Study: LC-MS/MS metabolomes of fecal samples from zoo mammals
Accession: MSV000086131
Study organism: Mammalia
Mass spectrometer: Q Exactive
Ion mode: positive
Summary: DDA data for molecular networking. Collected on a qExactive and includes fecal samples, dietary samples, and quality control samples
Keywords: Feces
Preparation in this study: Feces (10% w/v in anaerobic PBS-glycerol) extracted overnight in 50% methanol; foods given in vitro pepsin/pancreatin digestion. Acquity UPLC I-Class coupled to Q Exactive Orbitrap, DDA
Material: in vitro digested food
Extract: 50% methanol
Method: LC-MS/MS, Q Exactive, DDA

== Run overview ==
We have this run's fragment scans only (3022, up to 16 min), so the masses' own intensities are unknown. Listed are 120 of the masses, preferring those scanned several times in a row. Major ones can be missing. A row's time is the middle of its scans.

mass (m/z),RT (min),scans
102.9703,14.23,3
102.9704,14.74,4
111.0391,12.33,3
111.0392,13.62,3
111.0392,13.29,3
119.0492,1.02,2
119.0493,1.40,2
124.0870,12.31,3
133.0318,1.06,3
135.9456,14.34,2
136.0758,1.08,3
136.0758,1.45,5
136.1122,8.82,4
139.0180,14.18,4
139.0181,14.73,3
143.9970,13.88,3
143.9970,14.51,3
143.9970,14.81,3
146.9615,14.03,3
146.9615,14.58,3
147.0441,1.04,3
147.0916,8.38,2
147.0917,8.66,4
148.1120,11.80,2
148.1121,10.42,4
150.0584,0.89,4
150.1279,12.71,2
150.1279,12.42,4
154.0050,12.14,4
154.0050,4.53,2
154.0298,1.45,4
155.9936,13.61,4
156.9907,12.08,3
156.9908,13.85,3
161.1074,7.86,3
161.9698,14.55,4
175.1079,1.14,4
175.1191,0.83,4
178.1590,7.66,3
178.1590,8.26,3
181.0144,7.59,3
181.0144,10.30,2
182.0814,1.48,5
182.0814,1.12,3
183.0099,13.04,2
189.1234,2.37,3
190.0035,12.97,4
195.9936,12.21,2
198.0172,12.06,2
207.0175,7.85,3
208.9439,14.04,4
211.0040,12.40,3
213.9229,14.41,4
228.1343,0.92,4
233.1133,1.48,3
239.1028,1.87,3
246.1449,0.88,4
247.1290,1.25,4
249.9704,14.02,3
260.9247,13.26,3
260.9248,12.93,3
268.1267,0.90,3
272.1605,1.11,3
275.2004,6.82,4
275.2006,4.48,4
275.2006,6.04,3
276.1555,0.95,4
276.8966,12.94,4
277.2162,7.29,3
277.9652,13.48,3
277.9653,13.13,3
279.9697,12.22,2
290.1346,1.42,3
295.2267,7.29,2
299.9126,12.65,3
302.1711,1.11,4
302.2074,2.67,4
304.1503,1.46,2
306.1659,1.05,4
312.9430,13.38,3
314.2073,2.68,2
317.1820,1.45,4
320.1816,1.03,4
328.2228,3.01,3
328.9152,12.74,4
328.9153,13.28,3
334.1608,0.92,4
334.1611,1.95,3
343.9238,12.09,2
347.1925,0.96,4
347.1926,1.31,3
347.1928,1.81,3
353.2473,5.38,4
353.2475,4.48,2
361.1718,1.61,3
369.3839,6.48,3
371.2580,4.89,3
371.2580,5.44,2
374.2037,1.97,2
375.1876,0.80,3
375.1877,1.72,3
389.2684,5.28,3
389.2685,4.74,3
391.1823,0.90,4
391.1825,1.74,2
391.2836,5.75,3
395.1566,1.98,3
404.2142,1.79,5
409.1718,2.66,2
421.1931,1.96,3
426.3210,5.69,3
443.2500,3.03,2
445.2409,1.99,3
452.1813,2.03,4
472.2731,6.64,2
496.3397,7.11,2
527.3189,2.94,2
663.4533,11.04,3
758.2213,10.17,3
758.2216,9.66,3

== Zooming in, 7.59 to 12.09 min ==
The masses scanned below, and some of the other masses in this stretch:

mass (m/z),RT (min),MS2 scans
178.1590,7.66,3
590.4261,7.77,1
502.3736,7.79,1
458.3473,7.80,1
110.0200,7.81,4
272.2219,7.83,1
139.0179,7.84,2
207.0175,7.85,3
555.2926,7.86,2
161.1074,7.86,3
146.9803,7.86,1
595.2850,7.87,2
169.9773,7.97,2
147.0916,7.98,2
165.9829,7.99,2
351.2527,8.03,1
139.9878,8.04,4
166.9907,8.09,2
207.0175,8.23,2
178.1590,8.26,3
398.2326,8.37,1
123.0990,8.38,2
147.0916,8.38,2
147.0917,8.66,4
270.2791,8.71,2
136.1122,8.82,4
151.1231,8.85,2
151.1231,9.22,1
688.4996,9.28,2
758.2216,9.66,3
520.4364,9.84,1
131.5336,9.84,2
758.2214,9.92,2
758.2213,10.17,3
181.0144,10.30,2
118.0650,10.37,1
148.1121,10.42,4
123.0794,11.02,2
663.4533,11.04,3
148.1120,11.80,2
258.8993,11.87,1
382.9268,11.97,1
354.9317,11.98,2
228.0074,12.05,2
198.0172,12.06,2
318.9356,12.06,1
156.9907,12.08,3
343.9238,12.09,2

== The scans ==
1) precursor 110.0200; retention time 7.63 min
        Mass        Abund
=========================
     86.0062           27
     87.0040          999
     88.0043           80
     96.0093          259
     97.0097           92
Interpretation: Reads as inorganic or metal-containing ion. A better scan would help confirm this. (p = 0.90)

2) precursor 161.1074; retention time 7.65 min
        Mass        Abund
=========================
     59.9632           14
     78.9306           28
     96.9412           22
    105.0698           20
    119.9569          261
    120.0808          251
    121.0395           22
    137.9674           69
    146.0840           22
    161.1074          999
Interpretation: Ion formula probably C10H13N2+. The call may need more than this one scan.

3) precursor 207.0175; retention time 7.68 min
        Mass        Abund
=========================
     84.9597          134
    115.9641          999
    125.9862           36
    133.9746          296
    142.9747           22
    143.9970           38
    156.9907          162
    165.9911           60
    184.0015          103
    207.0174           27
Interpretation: Reads as inorganic or metal-containing ion. (p = 0.80)

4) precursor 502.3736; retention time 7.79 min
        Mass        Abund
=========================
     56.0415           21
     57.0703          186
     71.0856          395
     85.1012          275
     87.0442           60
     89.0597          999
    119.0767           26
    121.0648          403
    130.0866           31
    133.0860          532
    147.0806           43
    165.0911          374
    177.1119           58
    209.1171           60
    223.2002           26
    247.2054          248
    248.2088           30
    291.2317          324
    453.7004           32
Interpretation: [M+NH4]+ of C27H48O7; a weak lead is CCCCCCCCCc1ccc(OCCOCCOCCOCCOCCOCCO)cc1 or something close to it. (p = 0.52).
Peaks:
- 247.2054 C17H27O+
- 209.1171 C12H17O3+
- 165.0911 C10H13O2+
- 147.0806 C10H11O+
- 121.0648 C8H9O+
- 87.0442 C4H7O2+
- 85.1012 C6H13+
- 71.0856 C5H11+
- 57.0703 C4H9+
Candidates for C27H48O7 [M+NH4]+, with the chance of each:
- CCCCCCCCCc1ccc(OCCOCCOCCOCCOCCOCCO)cc1 (0.41)
- CCCCCCC(C)(C)c1ccc(OCCOCCOCCOCCOCCOCCO)cc1 (0.15)
- CCCCCCCCCc1ccccc1OCCOCCOCCOCCOCCOCCO (0.05)
- something else (0.39)

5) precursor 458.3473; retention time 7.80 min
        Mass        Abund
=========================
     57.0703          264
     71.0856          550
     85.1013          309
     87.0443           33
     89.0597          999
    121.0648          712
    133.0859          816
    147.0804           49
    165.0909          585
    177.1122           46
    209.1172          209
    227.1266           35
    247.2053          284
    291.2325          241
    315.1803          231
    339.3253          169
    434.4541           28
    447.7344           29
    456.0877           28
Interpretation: [M+NH4]+ of C25H44O6; a weak lead is CCCCCCCCCc1ccc(OCCOCCOCCOCCOCCO)cc1 or something close to it. (p = 0.51).
Peaks:
- 339.3253 C22H43O2+ (loss of C3H5NO4)
- 315.1803 C16H27O6+ (loss of C9H21N)
- 247.2053 C17H27O+
- 209.1172 C12H17O3+
- 165.0909 C10H13O2+
- 147.0804 C10H11O+
- 121.0648 C8H9O+
- 85.1013 C6H13+
- 71.0856 C5H11+
- 57.0703 C4H9+
Candidates for C25H44O6 [M+NH4]+, with the chance of each:
- CCCCCCCCCc1ccc(OCCOCCOCCOCCOCCO)cc1 (0.17)
- CCCCCCC(C)(C)c1ccc(OCCOCCOCCOCCOCCO)cc1 (0.13)
- something else (0.70)

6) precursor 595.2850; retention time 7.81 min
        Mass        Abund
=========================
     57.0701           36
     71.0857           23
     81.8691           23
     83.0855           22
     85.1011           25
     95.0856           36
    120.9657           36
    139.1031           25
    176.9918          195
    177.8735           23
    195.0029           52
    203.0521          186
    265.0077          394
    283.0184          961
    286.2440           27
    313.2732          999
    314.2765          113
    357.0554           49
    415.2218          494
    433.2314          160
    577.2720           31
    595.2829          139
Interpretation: Probably LPI 16:0, C25H49O12P, as [M+Na]+. (p = 0.84).
Peaks:
- 595.2829 C25H49NaO12P+ (precursor)
- 433.2314 C19H39NaO7P+ (loss of C6H10O5)
- 415.2218 C19H37NaO6P+ (loss of C6H12O6)
- 357.0554 C9H19NaO11P+
- 313.2732 C19H37O3+
- 283.0184 C6H13NaO9P+
- 265.0077 C6H11NaO8P+
- 203.0521 C6H12NaO6+
- 195.0029 C3H9NaO6P+
- 176.9918 C3H7NaO5P+

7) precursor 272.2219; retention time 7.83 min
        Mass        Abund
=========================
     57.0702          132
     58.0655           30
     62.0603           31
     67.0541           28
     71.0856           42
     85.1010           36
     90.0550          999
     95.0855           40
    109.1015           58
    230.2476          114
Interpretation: Tentatively the lipid FA 12:0 amide of alanine (C15H29NO3, [M+H]+). (p = 0.90).
Peaks:
- 109.1015 C8H13+ (loss of C7H17NO3)
- 95.0855 C7H11+ (loss of C8H19NO3)
- 90.0550 C3H8NO2+ (loss of C12H22O)
- 71.0856 C5H11+
- 57.0702 C4H9+

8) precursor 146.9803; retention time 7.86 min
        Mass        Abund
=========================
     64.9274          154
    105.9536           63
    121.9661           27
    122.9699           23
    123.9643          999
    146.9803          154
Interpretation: Reads as magnesium adduct ion (MgC2H4N2O2Cl+). (p = 0.69)

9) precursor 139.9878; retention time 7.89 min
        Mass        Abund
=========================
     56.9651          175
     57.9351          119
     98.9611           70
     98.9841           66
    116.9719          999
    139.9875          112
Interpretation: Reads as inorganic or metal-containing ion. (p = 0.80)

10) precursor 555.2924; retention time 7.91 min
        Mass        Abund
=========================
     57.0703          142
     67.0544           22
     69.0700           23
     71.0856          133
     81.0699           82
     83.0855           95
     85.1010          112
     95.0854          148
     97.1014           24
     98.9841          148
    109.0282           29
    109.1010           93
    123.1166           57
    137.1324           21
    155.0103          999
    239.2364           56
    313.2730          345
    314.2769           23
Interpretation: Probably LPI 16:0, C25H49O12P, as [M+H-H2O]+. (p = 0.83).
Peaks:
- 313.2730 C19H37O3+
- 239.2364 C16H31O+
- 155.0103 C3H8O5P+
- 123.1166 C9H15+
- 109.1010 C8H13+
- 98.9841 H4O4P+
- 95.0854 C7H11+
- 85.1010 C6H13+
- 83.0855 C6H11+
- 81.0699 C6H9+
- 71.0856 C5H11+
- 57.0703 C4H9+

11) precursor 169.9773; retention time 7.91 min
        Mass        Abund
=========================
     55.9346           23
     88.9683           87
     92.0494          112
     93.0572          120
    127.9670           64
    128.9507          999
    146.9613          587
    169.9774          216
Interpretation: Reads as inorganic or metal-containing ion. (p = 0.80)

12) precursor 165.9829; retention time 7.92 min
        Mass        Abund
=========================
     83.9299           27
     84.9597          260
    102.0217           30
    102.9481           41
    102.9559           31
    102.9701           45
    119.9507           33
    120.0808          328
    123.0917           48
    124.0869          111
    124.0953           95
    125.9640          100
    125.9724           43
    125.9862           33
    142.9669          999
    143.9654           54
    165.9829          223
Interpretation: Reads as inorganic or metal-containing ion. (p = 0.80)

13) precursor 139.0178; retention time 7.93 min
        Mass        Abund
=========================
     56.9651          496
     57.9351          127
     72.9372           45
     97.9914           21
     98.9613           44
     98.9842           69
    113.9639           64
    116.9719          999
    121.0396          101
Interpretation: Reads as inorganic or metal-containing ion. (p = 0.80)

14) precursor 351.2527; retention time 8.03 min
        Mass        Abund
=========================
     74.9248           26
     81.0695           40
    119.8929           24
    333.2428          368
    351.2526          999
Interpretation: Ion formula C21H35O4+; adduct and structure open. (p = 0.93).
Peaks:
- 351.2526 C21H35O4+ (precursor)
- 333.2428 C21H33O3+ (loss of H2O)
- 81.0695 C6H9+

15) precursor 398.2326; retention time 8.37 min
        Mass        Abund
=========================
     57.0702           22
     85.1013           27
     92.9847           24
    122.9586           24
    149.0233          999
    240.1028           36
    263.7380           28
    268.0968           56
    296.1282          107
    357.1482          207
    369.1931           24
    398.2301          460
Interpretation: Diethylamino hydroxybenzoyl hexyl benzoate, CCCCCCOC(=O)c1ccccc1C(=O)c1ccc(N(CC)CC)cc1O; C24H31NO4, [M+H]+. No standard was run. (p = 0.93). Likely class: Benzene and substituted derivatives.
Peaks:
- 398.2301 C24H32NO4+ (precursor)
- 296.1282 C18H18NO3+ from *C(=O)c1ccccc1C(=O)c1ccc(N(CC)CC)cc1O
- 268.0968 C16H14NO3+ (loss of C8H18O)
- 149.0233 C8H5O3+
Candidates for C24H31NO4 [M+H]+, with the chance of each:
- Diethylamino hydroxybenzoyl hexyl benzoate, CCCCCCOC(=O)c1ccccc1C(=O)c1ccc(N(CC)CC)cc1O (0.93)
- something else (0.07)

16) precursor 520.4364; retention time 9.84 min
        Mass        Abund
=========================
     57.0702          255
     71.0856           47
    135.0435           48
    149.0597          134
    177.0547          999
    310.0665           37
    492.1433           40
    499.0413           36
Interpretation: Likely formula C32H54O4 ([M+NH4]+, ion C32H58NO4+). (p = 0.98).
Peaks:
- 177.0547 C10H9O3+
- 149.0597 C9H9O2+
- 135.0435 C8H7O2+
- 71.0856 C5H11+
- 57.0702 C4H9+

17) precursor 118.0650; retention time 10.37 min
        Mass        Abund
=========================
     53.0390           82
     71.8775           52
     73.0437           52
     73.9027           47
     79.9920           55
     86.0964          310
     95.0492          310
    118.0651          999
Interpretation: Ion formula probably C8H8N+. The call may need more than this one scan.

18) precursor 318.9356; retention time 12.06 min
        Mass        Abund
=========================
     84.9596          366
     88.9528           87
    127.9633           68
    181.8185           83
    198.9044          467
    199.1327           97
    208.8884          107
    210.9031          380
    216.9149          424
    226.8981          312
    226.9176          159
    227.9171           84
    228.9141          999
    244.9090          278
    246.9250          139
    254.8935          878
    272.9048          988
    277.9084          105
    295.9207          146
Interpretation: Reads as inorganic or metal-containing ion. (p = 0.80)

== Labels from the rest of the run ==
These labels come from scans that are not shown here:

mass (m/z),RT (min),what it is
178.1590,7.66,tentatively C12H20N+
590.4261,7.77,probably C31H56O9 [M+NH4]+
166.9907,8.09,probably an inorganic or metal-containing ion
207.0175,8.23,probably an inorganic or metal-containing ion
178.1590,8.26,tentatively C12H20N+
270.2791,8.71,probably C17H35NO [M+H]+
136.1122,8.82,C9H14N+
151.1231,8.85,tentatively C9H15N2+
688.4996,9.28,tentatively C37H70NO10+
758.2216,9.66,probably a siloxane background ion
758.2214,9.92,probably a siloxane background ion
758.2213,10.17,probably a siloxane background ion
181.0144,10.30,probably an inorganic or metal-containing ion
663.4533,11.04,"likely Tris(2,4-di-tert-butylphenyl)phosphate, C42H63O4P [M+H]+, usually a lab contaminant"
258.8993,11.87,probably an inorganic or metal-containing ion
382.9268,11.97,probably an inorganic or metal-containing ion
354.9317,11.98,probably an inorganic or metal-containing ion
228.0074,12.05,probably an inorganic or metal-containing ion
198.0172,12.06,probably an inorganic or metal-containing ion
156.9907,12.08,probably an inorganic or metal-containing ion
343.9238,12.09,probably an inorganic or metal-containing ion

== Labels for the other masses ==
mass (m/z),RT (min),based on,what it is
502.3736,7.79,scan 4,"tentatively CCCCCCCCCc1ccc(OCCOCCOCCOCCOCCOCCO)cc1 or an isomer, C27H48O7 [M+NH4]+, usually a lab contaminant"
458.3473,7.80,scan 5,"tentatively CCCCCCCCCc1ccc(OCCOCCOCCOCCOCCO)cc1 or an isomer, C25H44O6 [M+NH4]+, usually a lab contaminant"
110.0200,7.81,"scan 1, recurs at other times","probably an inorganic or metal-containing ion (perhaps background, or a peak's tail)"
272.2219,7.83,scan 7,"tentatively FA 12:0 amide of alanine, C15H29NO3 [M+H]+"
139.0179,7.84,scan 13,probably an inorganic or metal-containing ion
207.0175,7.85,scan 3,probably an inorganic or metal-containing ion
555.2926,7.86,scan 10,"likely LPI 16:0, C25H49O12P [M+H-H2O]+"
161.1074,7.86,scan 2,tentatively C10H13N2+
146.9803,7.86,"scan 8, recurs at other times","probably a magnesium adduct ion (perhaps background, or a peak's tail)"
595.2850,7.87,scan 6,"likely LPI 16:0, C25H49O12P [M+Na]+"
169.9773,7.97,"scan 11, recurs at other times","probably an inorganic or metal-containing ion (perhaps background, or a peak's tail)"
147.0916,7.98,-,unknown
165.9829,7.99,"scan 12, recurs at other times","probably an inorganic or metal-containing ion (perhaps background, or a peak's tail)"
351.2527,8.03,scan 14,C21H35O4+
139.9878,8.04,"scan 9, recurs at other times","probably an inorganic or metal-containing ion (perhaps background, or a peak's tail)"
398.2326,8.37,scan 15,"Diethylamino hydroxybenzoyl hexyl benzoate, C24H31NO4 [M+H]+"
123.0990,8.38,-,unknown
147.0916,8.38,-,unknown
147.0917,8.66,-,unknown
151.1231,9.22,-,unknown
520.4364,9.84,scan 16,probably C32H54O4 [M+NH4]+
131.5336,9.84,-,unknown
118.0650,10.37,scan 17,tentatively C8H8N+
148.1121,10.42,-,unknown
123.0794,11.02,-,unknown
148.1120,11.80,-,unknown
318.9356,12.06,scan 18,probably an inorganic or metal-containing ion